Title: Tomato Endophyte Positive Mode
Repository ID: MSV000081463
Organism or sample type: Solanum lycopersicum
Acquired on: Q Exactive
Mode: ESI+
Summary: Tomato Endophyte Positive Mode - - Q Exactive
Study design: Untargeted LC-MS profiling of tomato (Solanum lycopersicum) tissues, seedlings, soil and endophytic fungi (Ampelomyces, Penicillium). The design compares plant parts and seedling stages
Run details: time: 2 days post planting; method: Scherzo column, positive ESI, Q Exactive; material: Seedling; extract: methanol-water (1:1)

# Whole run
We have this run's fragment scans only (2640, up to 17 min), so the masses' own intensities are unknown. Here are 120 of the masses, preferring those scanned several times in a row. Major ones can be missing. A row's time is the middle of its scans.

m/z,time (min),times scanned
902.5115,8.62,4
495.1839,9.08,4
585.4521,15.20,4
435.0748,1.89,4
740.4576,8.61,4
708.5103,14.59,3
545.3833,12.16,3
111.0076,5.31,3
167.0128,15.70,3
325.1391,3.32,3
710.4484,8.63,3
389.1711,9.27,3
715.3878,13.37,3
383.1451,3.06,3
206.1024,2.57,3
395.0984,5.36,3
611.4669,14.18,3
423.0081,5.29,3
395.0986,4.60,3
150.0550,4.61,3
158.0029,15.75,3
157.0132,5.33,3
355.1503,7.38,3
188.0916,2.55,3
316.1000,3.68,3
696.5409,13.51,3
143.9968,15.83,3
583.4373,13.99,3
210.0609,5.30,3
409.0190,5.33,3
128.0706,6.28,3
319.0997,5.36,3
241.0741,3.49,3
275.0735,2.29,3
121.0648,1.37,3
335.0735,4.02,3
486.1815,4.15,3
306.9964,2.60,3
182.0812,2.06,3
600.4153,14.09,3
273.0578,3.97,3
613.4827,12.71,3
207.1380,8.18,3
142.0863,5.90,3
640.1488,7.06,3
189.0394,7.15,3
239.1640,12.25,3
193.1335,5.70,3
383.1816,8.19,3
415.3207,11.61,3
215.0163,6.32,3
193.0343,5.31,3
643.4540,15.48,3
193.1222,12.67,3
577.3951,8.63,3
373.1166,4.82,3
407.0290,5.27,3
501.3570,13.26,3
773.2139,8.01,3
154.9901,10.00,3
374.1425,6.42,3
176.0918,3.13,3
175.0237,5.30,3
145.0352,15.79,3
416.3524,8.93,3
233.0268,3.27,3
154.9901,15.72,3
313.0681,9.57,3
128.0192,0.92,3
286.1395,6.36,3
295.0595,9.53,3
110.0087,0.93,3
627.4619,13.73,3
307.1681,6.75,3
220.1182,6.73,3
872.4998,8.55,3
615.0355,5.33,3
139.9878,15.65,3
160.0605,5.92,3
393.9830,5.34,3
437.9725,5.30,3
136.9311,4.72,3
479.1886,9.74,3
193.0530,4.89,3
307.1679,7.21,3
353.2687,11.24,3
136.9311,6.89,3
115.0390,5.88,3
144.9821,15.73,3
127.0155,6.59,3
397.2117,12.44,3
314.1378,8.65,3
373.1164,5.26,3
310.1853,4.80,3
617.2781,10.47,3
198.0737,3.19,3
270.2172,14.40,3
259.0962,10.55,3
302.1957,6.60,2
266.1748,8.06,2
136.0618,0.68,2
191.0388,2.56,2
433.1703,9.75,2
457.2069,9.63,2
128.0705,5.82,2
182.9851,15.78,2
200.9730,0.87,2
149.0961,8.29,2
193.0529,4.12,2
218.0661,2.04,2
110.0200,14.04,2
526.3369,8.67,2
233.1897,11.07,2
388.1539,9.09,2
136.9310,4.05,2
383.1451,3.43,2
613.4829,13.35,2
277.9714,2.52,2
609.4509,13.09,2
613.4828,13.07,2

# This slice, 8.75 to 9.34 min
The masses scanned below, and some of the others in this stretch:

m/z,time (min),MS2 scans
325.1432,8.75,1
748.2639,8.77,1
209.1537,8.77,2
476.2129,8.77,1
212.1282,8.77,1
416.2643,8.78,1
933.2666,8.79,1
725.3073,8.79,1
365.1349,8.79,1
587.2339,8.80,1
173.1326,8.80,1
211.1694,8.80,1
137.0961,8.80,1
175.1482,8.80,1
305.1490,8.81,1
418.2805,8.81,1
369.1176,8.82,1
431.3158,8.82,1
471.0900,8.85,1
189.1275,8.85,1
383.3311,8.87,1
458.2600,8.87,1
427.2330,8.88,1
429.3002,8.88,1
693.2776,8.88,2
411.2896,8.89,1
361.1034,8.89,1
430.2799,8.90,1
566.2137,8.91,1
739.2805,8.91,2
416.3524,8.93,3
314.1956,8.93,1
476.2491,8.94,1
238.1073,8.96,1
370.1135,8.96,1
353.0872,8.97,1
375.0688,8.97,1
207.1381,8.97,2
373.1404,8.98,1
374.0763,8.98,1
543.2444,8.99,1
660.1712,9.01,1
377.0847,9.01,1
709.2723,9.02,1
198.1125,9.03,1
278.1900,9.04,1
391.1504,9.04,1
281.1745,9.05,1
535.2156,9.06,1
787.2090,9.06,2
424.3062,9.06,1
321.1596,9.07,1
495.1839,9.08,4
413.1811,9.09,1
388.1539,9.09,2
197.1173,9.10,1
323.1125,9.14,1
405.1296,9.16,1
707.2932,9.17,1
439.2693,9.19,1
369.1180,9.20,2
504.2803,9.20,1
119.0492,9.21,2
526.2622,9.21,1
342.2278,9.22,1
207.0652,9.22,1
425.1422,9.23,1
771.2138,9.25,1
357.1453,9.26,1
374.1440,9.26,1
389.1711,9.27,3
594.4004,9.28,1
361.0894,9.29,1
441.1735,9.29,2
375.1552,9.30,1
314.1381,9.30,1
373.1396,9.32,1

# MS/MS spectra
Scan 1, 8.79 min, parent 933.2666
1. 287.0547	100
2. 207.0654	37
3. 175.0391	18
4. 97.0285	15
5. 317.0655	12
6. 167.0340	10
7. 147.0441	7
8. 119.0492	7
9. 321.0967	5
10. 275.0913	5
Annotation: The ion is C43H49O23+. Confidence 0.98.
Peak formulas, by exact mass: 321.0967 C16H17O7+ | 317.0655 C16H13O7+ | 287.0547 C15H11O6+ | 275.0913 C15H15O5+ | 207.0654 C11H11O4+ | 175.0391 C10H7O3+ | 167.0340 C8H7O4+ | 147.0441 C9H7O2+ | 119.0492 C8H7O+ | 97.0285 C5H5O2+

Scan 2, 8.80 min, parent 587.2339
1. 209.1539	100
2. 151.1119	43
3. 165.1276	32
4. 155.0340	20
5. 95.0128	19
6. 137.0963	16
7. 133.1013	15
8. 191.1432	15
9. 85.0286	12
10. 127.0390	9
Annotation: Ion C27H39O14+, likely [M+H]+ of C27H38O14; structure open. Confidence 0.78.
Peak formulas, by exact mass: 209.1539 C13H21O2+ | 191.1432 C13H19O+ | 165.1276 C11H17O+ | 155.0340 C7H7O4+ | 151.1119 C10H15O+ | 137.0963 C9H13O+ | 133.1013 C10H13+ | 127.0390 C6H7O3+ | 95.0128 C5H3O2+ | 85.0286 C4H5O2+

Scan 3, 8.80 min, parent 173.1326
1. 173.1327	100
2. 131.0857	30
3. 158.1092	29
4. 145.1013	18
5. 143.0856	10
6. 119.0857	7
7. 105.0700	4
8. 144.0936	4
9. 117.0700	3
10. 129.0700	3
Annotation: The ion is C13H17+. Confidence 1.00.
Peak formulas, by exact mass: 173.1327 precursor | 158.1092 C12H14+• | 145.1013 C11H13+ (C2H4 lost) | 144.0936 C11H12+• | 143.0856 C11H11+ (C2H6 lost) | 131.0857 C10H11+ (C3H6 lost) | 129.0700 C10H9+ (C3H8 lost) | 119.0857 C9H11+ (C4H6 lost) | 117.0700 C9H9+ (C4H8 lost) | 105.0700 C8H9+ (C5H8 lost)

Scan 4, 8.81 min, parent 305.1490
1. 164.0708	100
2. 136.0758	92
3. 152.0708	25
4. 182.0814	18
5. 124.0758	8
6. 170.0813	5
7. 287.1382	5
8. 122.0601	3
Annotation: The ion is C16H21N2O4+. Confidence 1.00. Likely class: Pyridines and derivatives.
Peak formulas, by exact mass: 287.1382 C16H19N2O3+ (H2O lost) | 182.0814 C9H12NO3+ (C7H9NO lost) | 170.0813 C8H12NO3+ (C8H9NO lost) | 164.0708 C9H10NO2+ (C7H11NO2 lost) | 152.0708 C8H10NO2+ (C8H11NO2 lost) | 136.0758 C8H10NO+ (C8H11NO3 lost) | 124.0758 C7H10NO+ (C9H11NO3 lost)

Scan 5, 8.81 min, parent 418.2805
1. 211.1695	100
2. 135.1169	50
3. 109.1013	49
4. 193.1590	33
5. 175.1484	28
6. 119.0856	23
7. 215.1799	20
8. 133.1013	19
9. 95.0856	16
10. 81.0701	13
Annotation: Ion C21H40NO7+, likely [M+NH4]+ of C21H36O7; structure open. Confidence 0.94.
Peak formulas, by exact mass: 215.1799 C16H23+ | 211.1695 C13H23O2+ | 193.1590 C13H21O+ | 175.1484 C13H19+ | 135.1169 C10H15+ | 133.1013 C10H13+ | 119.0856 C9H11+ | 109.1013 C8H13+ | 95.0856 C7H11+ | 81.0701 C6H9+

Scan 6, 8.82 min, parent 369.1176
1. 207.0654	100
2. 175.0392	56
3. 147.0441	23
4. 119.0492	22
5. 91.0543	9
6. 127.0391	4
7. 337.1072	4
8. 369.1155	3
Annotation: The ion is C17H21O9+. Confidence 1.00.
Peak formulas, by exact mass: 369.1155 precursor | 207.0654 C11H11O4+ (C6H10O5 lost) | 175.0392 C10H7O3+ (C7H14O6 lost) | 147.0441 C9H7O2+ | 119.0492 C8H7O+ | 91.0543 C7H7+

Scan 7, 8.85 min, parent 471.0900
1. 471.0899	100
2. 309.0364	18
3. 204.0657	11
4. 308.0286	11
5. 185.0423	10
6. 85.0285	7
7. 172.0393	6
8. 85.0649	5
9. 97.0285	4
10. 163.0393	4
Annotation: Kaempferol-3-O-glucoside, O=c1c(OC2OC(CO)C(O)C(O)C2O)c(-c2ccc(O)cc2)oc2cc(O)cc(O)c12 or a close isomer (C21H20O11, [M+Na]+). Confidence 0.93.
Peak formulas, by exact mass: 471.0899 precursor | 309.0364 C15H10NaO6+ (C6H10O5 lost) | 308.0286 C15H9NaO6+• | 185.0423 C6H10NaO5+ | 163.0393 C9H7O3+ | 97.0285 C5H5O2+ | 85.0649 C5H9O+ | 85.0285 C4H5O2+
Possible structures for C21H20O11 [M+Na]+ (probability): Kaempferol-3-O-glucoside, O=c1c(OC2OC(CO)C(O)C(O)C2O)c(-c2ccc(O)cc2)oc2cc(O)cc(O)c12: 0.48 | Cyanidin 3-Galactoside, [O-]c1cc(-c2[o+]c3cc(O)cc(O)c3cc2OC2OC(CO)C(O)C(O)C2O)ccc1O: 0.18 | other: 0.34

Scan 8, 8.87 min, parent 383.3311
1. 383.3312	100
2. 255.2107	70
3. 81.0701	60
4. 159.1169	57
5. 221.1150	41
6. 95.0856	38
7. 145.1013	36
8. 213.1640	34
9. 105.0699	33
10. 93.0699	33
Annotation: The ion is C27H43O+. Confidence 1.00. Likely class: Steroids and steroid derivatives.
Peak formulas, by exact mass: 383.3312 precursor | 255.2107 C19H27+ (C8H16O lost) | 213.1640 C16H21+ (C11H22O lost) | 159.1169 C12H15+ | 145.1013 C11H13+ | 105.0699 C8H9+ | 95.0856 C7H11+ | 93.0699 C7H9+ | 81.0701 C6H9+

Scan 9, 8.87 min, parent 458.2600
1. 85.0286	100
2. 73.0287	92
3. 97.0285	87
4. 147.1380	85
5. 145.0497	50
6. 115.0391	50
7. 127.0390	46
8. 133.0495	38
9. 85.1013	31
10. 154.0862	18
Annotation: The ion is C19H40NO11+. Confidence 0.98.
Peak formulas, by exact mass: 154.0862 C8H12NO2+ | 147.1380 C8H19O2+ | 145.0497 C6H9O4+ | 133.0495 C5H9O4+ | 127.0390 C6H7O3+ | 115.0391 C5H7O3+ | 97.0285 C5H5O2+ | 85.1013 C6H13+ | 85.0286 C4H5O2+ | 73.0287 C3H5O2+

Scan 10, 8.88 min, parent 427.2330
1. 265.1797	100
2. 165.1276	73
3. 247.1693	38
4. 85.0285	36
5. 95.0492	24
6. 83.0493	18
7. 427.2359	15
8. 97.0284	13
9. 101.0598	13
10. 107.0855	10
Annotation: Ion C22H35O8+, likely [M+H]+ of C22H34O8; structure open. Confidence 0.75.
Peak formulas, by exact mass: 427.2359 precursor | 265.1797 C16H25O3+ (C6H10O5 lost) | 247.1693 C16H23O2+ (C6H12O6 lost) | 165.1276 C11H17O+ | 107.0855 C8H11+ | 101.0598 C5H9O2+ | 97.0284 C5H5O2+ | 95.0492 C6H7O+ | 85.0285 C4H5O2+ | 83.0493 C5H7O+

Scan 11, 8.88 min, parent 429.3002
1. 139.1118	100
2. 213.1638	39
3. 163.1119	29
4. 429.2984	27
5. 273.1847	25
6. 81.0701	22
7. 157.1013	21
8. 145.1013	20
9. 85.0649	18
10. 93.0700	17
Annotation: The ion is C27H41O4+. Confidence 1.00.
Peak formulas, by exact mass: 429.2984 precursor | 273.1847 C18H25O2+ (C9H16O2 lost) | 213.1638 C16H21+ | 163.1119 C11H15O+ | 157.1013 C12H13+ | 145.1013 C11H13+ | 139.1118 C9H15O+ | 93.0700 C7H9+ | 85.0649 C5H9O+ | 81.0701 C6H9+

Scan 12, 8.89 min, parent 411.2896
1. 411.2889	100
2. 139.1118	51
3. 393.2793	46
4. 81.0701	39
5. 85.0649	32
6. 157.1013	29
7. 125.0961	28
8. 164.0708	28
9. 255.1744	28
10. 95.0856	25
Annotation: The ion is C27H39O3+. Confidence 1.00.
Peak formulas, by exact mass: 411.2889 precursor | 393.2793 C27H37O2+ (H2O lost) | 255.1744 C18H23O+ (C9H16O2 lost) | 157.1013 C12H13+ | 139.1118 C9H15O+ | 125.0961 C8H13O+ | 95.0856 C7H11+ | 85.0649 C5H9O+ | 81.0701 C6H9+

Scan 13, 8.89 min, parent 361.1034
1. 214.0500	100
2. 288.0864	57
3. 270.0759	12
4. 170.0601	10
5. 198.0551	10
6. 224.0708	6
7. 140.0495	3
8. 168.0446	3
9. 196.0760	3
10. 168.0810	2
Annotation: Best ion formula, uncertain: C17H17N2O7+. Confidence 0.81.
Peak formulas, by exact mass: 288.0864 C15H14NO5+ (C2H3NO2 lost) | 270.0759 C15H12NO4+ (C2H5NO3 lost) | 224.0708 C14H10NO2+ (C3H7NO5 lost) | 214.0500 C12H8NO3+ (C5H9NO4 lost) | 198.0551 C12H8NO2+ (C5H9NO5 lost) | 170.0601 C11H8NO+ (C6H9NO6 lost)

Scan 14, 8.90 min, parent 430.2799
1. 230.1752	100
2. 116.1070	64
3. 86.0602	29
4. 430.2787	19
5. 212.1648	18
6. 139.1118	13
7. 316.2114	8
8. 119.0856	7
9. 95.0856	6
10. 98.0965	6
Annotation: The ion is C22H40NO7+. Confidence 0.95.
Peak formulas, by exact mass: 430.2787 precursor | 316.2114 C16H30NO5+ (C6H10O2 lost) | 230.1752 C12H24NO3+ | 212.1648 C12H22NO2+ | 139.1118 C9H15O+ | 119.0856 C9H11+ | 116.1070 C6H14NO+ | 98.0965 C6H12N+ | 95.0856 C7H11+ | 86.0602 C4H8NO+

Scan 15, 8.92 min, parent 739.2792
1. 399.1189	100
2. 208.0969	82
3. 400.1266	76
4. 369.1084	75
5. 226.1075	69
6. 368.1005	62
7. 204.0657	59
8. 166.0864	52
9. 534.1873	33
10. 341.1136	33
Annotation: Best formula C27H47NO19S as [M+NH4]+; not identified further.
Peak formulas, by exact mass: 534.1873 C19H36NO14S+ | 400.1266 C14H26NO10S+ | 399.1189 C20H19N2O7+ | 369.1084 C19H17N2O6+ | 368.1005 C13H22NO9S+ | 341.1136 C18H17N2O5+ | 226.1075 C11H16NO4+ | 208.0969 C11H14NO3+ | 204.0657 C11H10NO3+ | 166.0864 C9H12NO2+

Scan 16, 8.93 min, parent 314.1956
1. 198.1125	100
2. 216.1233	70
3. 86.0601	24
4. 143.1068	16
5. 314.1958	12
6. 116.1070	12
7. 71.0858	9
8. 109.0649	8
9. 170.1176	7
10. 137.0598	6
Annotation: The ion is C16H28NO5+. Confidence 0.99.
Peak formulas, by exact mass: 314.1958 precursor | 216.1233 C10H18NO4+ (C6H10O lost) | 198.1125 C10H16NO3+ (C6H12O2 lost) | 170.1176 C9H16NO2+ (C7H12O3 lost) | 143.1068 C8H15O2+ (C8H13NO3 lost) | 137.0598 C8H9O2+ (C8H19NO3 lost) | 116.1070 C6H14NO+ (C10H14O4 lost) | 109.0649 C7H9O+ | 86.0601 C4H8NO+ | 71.0858 C5H11+

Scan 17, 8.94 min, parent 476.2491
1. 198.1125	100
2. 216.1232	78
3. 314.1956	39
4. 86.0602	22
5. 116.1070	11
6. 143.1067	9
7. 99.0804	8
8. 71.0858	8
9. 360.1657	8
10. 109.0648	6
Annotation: Best ion formula, uncertain: C22H38NO10+. Confidence 0.81.
Peak formulas, by exact mass: 360.1657 C16H26NO8+ (C6H12O2 lost) | 314.1956 C16H28NO5+ (C6H10O5 lost) | 216.1232 C10H18NO4+ | 198.1125 C10H16NO3+ | 143.1067 C8H15O2+ | 116.1070 C6H14NO+ | 109.0648 C7H9O+ | 99.0804 C6H11O+ | 86.0602 C4H8NO+ | 71.0858 C5H11+

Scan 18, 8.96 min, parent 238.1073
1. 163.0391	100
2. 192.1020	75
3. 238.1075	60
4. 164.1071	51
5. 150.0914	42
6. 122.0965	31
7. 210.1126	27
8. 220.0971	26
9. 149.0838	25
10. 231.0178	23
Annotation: Ion C12H16NO4+, likely [M+H]+ of C12H15NO4; structure open. Confidence 0.80.
Peak formulas, by exact mass: 238.1075 precursor | 220.0971 C12H14NO3+ (H2O lost) | 210.1126 C11H16NO3+ (CO lost) | 192.1020 C11H14NO2+ (CH2O2 lost) | 164.1071 C10H14NO+ (C2H2O3 lost) | 163.0391 C9H7O3+ (C3H9NO lost) | 150.0914 C9H12NO+ (C3H4O3 lost) | 149.0838 C9H11NO+• | 122.0965 C8H12N+ (C4H4O4 lost)

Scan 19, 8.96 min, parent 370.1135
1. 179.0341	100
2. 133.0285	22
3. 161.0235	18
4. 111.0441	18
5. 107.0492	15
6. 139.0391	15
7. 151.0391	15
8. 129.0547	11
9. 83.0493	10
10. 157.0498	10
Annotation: Ion C16H20NO9+, likely [M+NH4]+ of C16H16O9; structure open. Confidence 0.99.
Peak formulas, by exact mass: 179.0341 C9H7O4+ (C7H13NO5 lost) | 161.0235 C9H5O3+ | 157.0498 C7H9O4+ | 151.0391 C8H7O3+ | 139.0391 C7H7O3+ | 133.0285 C8H5O2+ | 129.0547 C6H9O3+ | 111.0441 C6H7O2+ | 107.0492 C7H7O+ | 83.0493 C5H7O+
Possible structures for C16H16O9 [M+NH4]+ (probability): Chlorogenoquinone (Not validated), O=C(C=CC1=CC(=O)C(=O)C=C1)OC1CC(O)(C(=O)O)CC(O)C1O: 0.19 | other: 0.81

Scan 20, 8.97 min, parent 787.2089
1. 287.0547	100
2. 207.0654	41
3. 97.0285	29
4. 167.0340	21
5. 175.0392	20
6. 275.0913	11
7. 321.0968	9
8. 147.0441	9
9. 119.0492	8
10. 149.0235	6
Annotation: The ion is C37H39O19+. Confidence 0.98.
Peak formulas, by exact mass: 321.0968 C16H17O7+ | 287.0547 C15H11O6+ | 275.0913 C15H15O5+ | 207.0654 C11H11O4+ | 175.0392 C10H7O3+ | 167.0340 C8H7O4+ | 149.0235 C8H5O3+ | 147.0441 C9H7O2+ | 119.0492 C8H7O+ | 97.0285 C5H5O2+

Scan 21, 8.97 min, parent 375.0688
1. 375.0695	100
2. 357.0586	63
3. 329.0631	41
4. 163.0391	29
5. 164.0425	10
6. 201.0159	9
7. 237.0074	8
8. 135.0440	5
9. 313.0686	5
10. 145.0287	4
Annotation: Elutes with scan 19, and the two masses fit one molecule, C16H16O9, as [M+NH4]+ there and [M+Na]+ here. That would make the ion C16H16NaO9+.
Peak formulas, by exact mass: 375.0695 precursor | 357.0586 C16H14NaO8+ (H2O lost) | 329.0631 C15H14NaO7+ (CH2O2 lost) | 313.0686 C15H14NaO6+ (CH2O3 lost) | 201.0159 C9H6NaO4+ (C7H10O5 lost) | 163.0391 C9H7O3+ | 145.0287 C9H5O2+ | 135.0440 C8H7O2+

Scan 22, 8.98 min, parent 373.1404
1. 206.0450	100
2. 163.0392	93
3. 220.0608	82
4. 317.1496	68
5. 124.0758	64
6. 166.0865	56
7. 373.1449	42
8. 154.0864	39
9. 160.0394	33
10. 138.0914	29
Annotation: Formula candidates: C19H21N2O6+, score 0.10. By mass alone: 154.0864 C8H12NO2+, 138.0914 C8H12NO+, 124.0758 C7H10NO+.

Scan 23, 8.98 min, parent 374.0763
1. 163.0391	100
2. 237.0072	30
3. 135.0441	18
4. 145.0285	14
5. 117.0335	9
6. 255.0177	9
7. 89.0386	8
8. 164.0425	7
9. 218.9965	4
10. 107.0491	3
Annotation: Formula candidates: C15H15F3N3O3S+, score 0.59. The first would be C15H14F3N3O3S as [M+H]+. If C15H15F3N3O3S+: fragment formulas: 135.0441 C8H7O2+, 117.0335 C8H5O+, 89.0386 C7H5+.

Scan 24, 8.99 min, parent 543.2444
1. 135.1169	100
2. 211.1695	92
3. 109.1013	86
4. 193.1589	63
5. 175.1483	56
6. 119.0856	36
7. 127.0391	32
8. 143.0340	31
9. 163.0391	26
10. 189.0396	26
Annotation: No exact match. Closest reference: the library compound, CC1=CC(=O)CC(C)(C)C1CCC(C)OC1OC(COC(=O)c2cc(O)c(O)c(O)c2)C(O)C(O)C1O ([M+H]+ 525.2330), shifted by +18.0106 (+H2O). Ion formula C26H39O12+. Suggests water added: a hydrated form, or a less dehydrated ion of the same compound. Treat the relationship as a lead only.
Peak formulas, by exact mass: 211.1695 C13H23O2+ | 193.1589 C13H21O+ | 189.0396 C7H9O6+ | 175.1483 C13H19+ | 143.0340 C6H7O4+ | 135.1169 C10H15+ | 127.0391 C6H7O3+ | 119.0856 C9H11+ | 109.1013 C8H13+

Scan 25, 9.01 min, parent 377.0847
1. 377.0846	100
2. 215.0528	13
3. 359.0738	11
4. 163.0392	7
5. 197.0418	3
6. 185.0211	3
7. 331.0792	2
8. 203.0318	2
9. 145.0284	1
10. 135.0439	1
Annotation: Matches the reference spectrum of Chlorogenic Acid. Formula C16H18O9, ion [M+Na]+, structure O=C(C=Cc1ccc(O)c(O)c1)OC1CC(O)(C(=O)O)CC(O)C1O. Regioisomers cannot be ruled out by MS2.
Peak formulas, by exact mass: 377.0846 precursor | 359.0738 C16H16NaO8+ (H2O lost) | 215.0528 C7H12NaO6+ (C9H6O3 lost) | 197.0418 C7H10NaO5+ (C9H8O4 lost) | 185.0211 C9H6NaO3+ (C7H12O6 lost) | 163.0392 C9H7O3+ caffeoyl acylium

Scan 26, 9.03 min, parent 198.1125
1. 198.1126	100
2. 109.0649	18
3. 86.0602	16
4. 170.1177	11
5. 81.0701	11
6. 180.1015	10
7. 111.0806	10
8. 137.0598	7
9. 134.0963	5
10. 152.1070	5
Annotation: The ion is C10H16NO3+. Confidence 0.99.
Peak formulas, by exact mass: 198.1126 precursor | 180.1015 C10H14NO2+ (H2O lost) | 170.1177 C9H16NO2+ (CO lost) | 152.1070 C9H14NO+ (CH2O2 lost) | 137.0598 C8H9O2+ (C2H7NO lost) | 134.0963 C9H12N+ (CH2O2 + H2O lost) | 111.0806 C7H11O+ (C3H5NO2 lost) | 109.0649 C7H9O+ (C3H7NO2 lost) | 86.0602 C4H8NO+ (C6H8O2 lost) | 81.0701 C6H9+ (C4H7NO3 lost)

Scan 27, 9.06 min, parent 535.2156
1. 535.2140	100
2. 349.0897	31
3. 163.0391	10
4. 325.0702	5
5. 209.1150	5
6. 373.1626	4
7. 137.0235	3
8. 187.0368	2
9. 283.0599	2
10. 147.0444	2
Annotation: Best ion formula, uncertain: C25H36NaO11+. Confidence 0.87.
Peak formulas, by exact mass: 535.2140 precursor | 373.1626 C19H26NaO6+ (C6H10O5 lost) | 349.0897 C15H18NaO8+ (C10H18O3 lost) | 283.0599 C16H11O5+ | 209.1150 C10H18NaO3+ | 187.0368 C9H8NaO3+ | 163.0391 C9H7O3+ | 147.0444 C9H7O2+ | 137.0235 C7H5O3+

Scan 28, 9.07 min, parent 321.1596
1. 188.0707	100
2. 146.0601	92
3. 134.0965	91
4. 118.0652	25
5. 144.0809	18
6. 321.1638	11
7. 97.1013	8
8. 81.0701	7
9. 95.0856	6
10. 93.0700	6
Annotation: The ion is C20H21N2O2+. Confidence 0.99.
Peak formulas, by exact mass: 188.0707 C11H10NO2+ (C9H11N lost) | 146.0601 C9H8NO+ (C11H13NO lost) | 144.0809 C10H10N+ (C10H11NO2 lost) | 134.0965 C9H12N+ (C11H9NO2 lost) | 118.0652 C8H8N+ | 97.1013 C7H13+ | 95.0856 C7H11+ | 93.0700 C7H9+ | 81.0701 C6H9+

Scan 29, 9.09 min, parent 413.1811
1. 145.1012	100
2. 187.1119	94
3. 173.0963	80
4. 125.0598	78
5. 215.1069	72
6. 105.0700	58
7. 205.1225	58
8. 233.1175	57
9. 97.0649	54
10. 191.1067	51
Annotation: The ion is C20H29O9+. Confidence 1.00.
Peak formulas, by exact mass: 233.1175 C14H17O3+ (C6H12O6 lost) | 215.1069 C14H15O2+ (C6H14O7 lost) | 205.1225 C13H17O2+ | 191.1067 C12H15O2+ | 187.1119 C13H15O+ | 173.0963 C12H13O+ | 145.1012 C11H13+ | 125.0598 C7H9O2+ | 105.0700 C8H9+ | 97.0649 C6H9O+

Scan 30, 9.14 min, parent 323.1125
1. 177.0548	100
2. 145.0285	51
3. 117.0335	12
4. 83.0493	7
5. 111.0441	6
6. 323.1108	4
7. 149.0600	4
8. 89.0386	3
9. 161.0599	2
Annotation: The ion is C16H19O7+. Confidence 1.00. Likely class: Cinnamic acids and derivatives.
Peak formulas, by exact mass: 323.1108 precursor | 177.0548 C10H9O3+ (C6H10O4 lost) | 145.0285 C9H5O2+ (C7H14O5 lost) | 117.0335 C8H5O+ | 111.0441 C6H7O2+ | 83.0493 C5H7O+

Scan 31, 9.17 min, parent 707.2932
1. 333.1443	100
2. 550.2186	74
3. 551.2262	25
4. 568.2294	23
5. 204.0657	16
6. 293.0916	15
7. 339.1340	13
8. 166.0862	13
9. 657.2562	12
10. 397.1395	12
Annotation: Ion C36H43N4O11+, likely [M+H]+ of C36H42N4O11; structure open. Confidence 0.93.
Peak formulas, by exact mass: 657.2562 C35H37N4O9+ | 568.2294 C29H34N3O9+ (C7H9NO2 lost) | 550.2186 C29H32N3O8+ (C7H11NO3 lost) | 397.1395 C21H21N2O6+ | 339.1340 C19H19N2O4+ | 333.1443 C17H21N2O5+ | 293.0916 C17H13N2O3+ | 204.0657 C11H10NO3+ | 166.0862 C9H12NO2+

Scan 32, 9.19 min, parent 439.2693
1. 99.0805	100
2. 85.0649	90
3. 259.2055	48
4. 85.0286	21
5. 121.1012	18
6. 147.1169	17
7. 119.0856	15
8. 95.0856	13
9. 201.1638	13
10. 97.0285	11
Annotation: Best ion formula, uncertain: C24H39O7+. Confidence 0.87.
Peak formulas, by exact mass: 259.2055 C18H27O+ (C6H12O6 lost) | 201.1638 C15H21+ | 147.1169 C11H15+ | 121.1012 C9H13+ | 119.0856 C9H11+ | 99.0805 C6H11O+ | 97.0285 C5H5O2+ | 95.0856 C7H11+ | 85.0649 C5H9O+ | 85.0286 C4H5O2+

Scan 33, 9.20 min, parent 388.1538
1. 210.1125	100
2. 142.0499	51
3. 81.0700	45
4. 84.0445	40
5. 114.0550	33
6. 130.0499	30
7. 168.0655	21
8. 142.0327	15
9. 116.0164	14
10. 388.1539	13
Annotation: Level 3: related to the [M+H]+ ion of a known compound, CCC=CCCCNC(CCC(=O)NC(CS)C(=O)NCC(=O)O)C(=O)O, with -CH4 (-16.0313 Da). So [M+H]+ of C16H25N3O6S. The formula is firmer than the structure.
Peak formulas, by exact mass: 388.1539 precursor | 210.1125 C11H16NO3+ (C5H10N2O3S lost) | 142.0499 C6H8NO3+ | 142.0327 C6H8NOS+ | 130.0499 C5H8NO3+ | 116.0164 C4H6NOS+ | 114.0550 C5H8NO2+ | 84.0445 C4H6NO+ | 81.0700 C6H9+

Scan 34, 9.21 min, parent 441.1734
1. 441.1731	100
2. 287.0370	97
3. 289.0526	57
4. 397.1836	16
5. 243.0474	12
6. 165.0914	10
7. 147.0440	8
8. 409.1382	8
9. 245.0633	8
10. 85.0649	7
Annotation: Ion C19H30NaO10+, likely [M+Na]+ of C19H30O10; structure open. Confidence 0.96.
Peak formulas, by exact mass: 441.1731 precursor | 397.1836 C18H30NaO8+ (CO2 lost) | 289.0526 C9H14NaO9+ (C10H16O lost) | 287.0370 C9H12NaO9+ (C10H18O lost) | 245.0633 C8H14NaO7+ (C11H16O3 lost) | 243.0474 C8H12NaO7+ (C11H18O3 lost) | 165.0914 C10H13O2+ | 147.0440 C9H7O2+ | 85.0649 C5H9O+

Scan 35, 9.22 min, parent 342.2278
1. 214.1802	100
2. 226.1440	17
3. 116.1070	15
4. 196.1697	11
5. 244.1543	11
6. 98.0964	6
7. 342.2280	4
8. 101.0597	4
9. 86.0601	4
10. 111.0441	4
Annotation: Best ion formula, uncertain: C18H32NO5+. Confidence 0.81.
Peak formulas, by exact mass: 342.2280 precursor | 244.1543 C12H22NO4+ (C6H10O lost) | 226.1440 C12H20NO3+ (C6H12O2 lost) | 214.1802 C12H24NO2+ (C6H8O3 lost) | 196.1697 C12H22NO+ (C6H10O4 lost) | 116.1070 C6H14NO+ | 111.0441 C6H7O2+ | 101.0597 C5H9O2+ | 98.0964 C6H12N+ | 86.0601 C4H8NO+

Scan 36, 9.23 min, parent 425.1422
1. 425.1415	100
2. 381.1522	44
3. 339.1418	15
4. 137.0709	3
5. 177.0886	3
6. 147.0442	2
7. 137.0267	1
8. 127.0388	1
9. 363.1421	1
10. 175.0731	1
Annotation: Ion C18H26NaO10+, likely [M+Na]+ of C18H26O10; structure open. Confidence 0.96.
Peak formulas, by exact mass: 425.1415 precursor | 381.1522 C17H26NaO8+ (CO2 lost) | 339.1418 C15H24NaO7+ (C3H2O3 lost) | 177.0886 C9H14NaO2+

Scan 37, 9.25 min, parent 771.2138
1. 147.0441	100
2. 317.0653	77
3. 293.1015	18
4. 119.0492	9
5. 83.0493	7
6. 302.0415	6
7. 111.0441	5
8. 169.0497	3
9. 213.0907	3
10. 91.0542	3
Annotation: The ion is C37H39O18+. Confidence 0.96.
Peak formulas, by exact mass: 317.0653 C16H13O7+ | 293.1015 C15H17O6+ | 147.0441 C9H7O2+ | 119.0492 C8H7O+ | 111.0441 C6H7O2+ | 83.0493 C5H7O+

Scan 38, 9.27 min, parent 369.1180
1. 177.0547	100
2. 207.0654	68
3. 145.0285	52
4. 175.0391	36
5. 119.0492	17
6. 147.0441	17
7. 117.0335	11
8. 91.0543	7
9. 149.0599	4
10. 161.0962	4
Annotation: The ion is C17H21O9+. Confidence 1.00.
Peak formulas, by exact mass: 207.0654 C11H11O4+ (C6H10O5 lost) | 177.0547 C10H9O3+ (C7H12O6 lost) | 175.0391 C10H7O3+ (C7H14O6 lost) | 149.0599 C9H9O2+ | 147.0441 C9H7O2+ | 145.0285 C9H5O2+ | 119.0492 C8H7O+ | 117.0335 C8H5O+ | 91.0543 C7H7+

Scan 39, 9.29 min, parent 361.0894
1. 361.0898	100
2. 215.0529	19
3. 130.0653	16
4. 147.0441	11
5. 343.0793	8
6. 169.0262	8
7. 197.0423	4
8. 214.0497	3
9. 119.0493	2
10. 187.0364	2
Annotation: Likely O=C(C=Cc1ccc(O)cc1)OC1CC(O)(C(=O)O)CC(O)C1O or a close isomer (C16H18O8, [M+Na]+). Confidence 0.81.
Peak formulas, by exact mass: 361.0898 precursor | 343.0793 C16H16NaO7+ (H2O lost) | 215.0529 C7H12NaO6+ (C9H6O2 lost) | 197.0423 C7H10NaO5+ (C9H8O3 lost) | 187.0364 C9H8NaO3+ (C7H10O5 lost) | 169.0262 C9H6NaO2+ (C7H12O6 lost) | 147.0441 C9H7O2+ | 119.0493 C8H7O+
Possible structures for C16H18O8 [M+Na]+ (probability): O=C(C=Cc1ccc(O)cc1)OC1CC(O)(C(=O)O)CC(O)C1O: 0.46 | 4-P-Coumaroylquinic acid, O=C(C=Cc1ccc(O)cc1)OC1C(O)CC(O)(C(=O)O)CC1O: 0.11 | other: 0.43

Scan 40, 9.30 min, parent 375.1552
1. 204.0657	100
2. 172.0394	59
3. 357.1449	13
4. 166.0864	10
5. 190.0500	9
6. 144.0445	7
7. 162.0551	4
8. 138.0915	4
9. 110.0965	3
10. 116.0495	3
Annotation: Ion C19H23N2O6+, likely [M+H]+ of C19H22N2O6; structure open. Confidence 0.86.
Peak formulas, by exact mass: 357.1449 C19H21N2O5+ (H2O lost) | 204.0657 C11H10NO3+ (C8H13NO3 lost) | 190.0500 C10H8NO3+ (C9H15NO3 lost) | 172.0394 C10H6NO2+ | 166.0864 C9H12NO2+ | 144.0445 C9H6NO+

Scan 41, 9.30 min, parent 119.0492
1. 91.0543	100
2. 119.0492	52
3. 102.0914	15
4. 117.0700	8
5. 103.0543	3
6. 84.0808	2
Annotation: The ion is C8H7O+. Confidence 1.00.
Peak formulas, by exact mass: 119.0492 precursor | 91.0543 C7H7+ (CO lost)
Possible structures for C8H8O2 [M+H-H2O]+ (probability): Phenylacetic acid, O=C(O)Cc1ccccc1: 0.13 | other: 0.87

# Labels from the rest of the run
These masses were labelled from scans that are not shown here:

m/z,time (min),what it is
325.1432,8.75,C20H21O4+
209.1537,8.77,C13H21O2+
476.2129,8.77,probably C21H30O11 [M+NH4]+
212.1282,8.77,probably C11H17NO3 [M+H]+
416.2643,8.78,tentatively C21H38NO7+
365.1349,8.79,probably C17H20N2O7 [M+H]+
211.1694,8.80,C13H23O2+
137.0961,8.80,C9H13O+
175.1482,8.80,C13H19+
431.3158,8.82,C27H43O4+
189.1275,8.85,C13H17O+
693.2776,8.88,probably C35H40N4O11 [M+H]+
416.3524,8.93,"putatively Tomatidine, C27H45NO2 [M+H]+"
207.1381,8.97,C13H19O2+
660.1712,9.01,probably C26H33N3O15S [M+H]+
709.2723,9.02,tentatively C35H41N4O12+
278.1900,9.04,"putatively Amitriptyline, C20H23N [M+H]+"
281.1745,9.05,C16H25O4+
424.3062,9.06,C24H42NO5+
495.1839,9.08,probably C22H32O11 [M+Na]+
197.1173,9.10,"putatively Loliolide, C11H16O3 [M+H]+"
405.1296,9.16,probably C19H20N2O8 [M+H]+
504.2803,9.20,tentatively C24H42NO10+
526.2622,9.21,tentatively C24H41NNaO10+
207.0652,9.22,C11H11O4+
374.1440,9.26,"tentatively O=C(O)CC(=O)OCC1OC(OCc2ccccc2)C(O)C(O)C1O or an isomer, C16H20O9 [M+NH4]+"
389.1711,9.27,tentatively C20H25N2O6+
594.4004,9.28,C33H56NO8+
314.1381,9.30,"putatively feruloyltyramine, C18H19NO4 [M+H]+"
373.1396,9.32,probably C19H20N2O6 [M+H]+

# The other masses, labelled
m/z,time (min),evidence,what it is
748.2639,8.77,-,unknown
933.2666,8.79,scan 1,C43H49O23+
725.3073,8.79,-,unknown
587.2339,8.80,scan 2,probably C27H38O14 [M+H]+
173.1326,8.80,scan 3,C13H17+
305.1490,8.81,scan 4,C16H21N2O4+
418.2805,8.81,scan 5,probably C21H36O7 [M+NH4]+
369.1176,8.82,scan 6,C17H21O9+
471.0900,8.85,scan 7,"Kaempferol-3-O-glucoside or an isomer, C21H20O11 [M+Na]+"
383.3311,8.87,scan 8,C27H43O+
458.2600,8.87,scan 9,C19H40NO11+
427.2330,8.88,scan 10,probably C22H34O8 [M+H]+
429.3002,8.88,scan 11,C27H41O4+
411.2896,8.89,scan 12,C27H39O3+
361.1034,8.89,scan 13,tentatively C17H17N2O7+
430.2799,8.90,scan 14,C22H40NO7+
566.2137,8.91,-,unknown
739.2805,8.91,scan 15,probably C27H47NO19S [M+NH4]+
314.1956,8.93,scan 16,C16H28NO5+
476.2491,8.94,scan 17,tentatively C22H38NO10+
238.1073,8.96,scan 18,probably C12H15NO4 [M+H]+
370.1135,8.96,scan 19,probably C16H16O9 [M+NH4]+
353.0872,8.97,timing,probably [M+H]+ of the molecule that gives 370.1135 (C16H16O9)
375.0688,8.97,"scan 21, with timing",probably [M+Na]+ of the molecule that gives 370.1135 (C16H16O9)
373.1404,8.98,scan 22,unknown
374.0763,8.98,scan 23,unknown
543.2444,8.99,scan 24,C26H39O12+
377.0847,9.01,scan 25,"putatively Chlorogenic Acid, C16H18O9 [M+Na]+"
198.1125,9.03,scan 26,C10H16NO3+
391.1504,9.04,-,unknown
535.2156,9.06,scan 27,tentatively C25H36NaO11+
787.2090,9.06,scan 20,C37H39O19+
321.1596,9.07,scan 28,C20H21N2O2+
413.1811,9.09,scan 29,C20H29O9+
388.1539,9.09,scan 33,probably C16H25N3O6S [M+H]+
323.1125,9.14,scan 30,C16H19O7+
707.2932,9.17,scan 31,probably C36H42N4O11 [M+H]+
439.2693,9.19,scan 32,tentatively C24H39O7+
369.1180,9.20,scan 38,C17H21O9+
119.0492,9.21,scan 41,C8H7O+
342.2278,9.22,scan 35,tentatively C18H32NO5+
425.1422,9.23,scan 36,probably C18H26O10 [M+Na]+
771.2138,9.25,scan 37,C37H39O18+
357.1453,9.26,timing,probably [M+H-H2O]+ of the molecule that gives 375.1552 (C19H22N2O6)
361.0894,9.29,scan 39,"likely O=C(C=Cc1ccc(O)cc1)OC1CC(O)(C(=O)O)CC(O)C1O or an isomer, C16H18O8 [M+Na]+"
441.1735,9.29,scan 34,probably C19H30O10 [M+Na]+
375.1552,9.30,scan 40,probably C19H22N2O6 [M+H]+

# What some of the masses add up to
- At 8.96 min, 3 masses probably come from one molecule, C16H16O9: 370.1135 [M+NH4]+, 353.0872 [M+H]+ and 375.0688 [M+Na]+.
- At 9.30 min, 2 masses probably come from one molecule, C19H22N2O6: 375.1552 [M+H]+ and 357.1453 [M+H-H2O]+.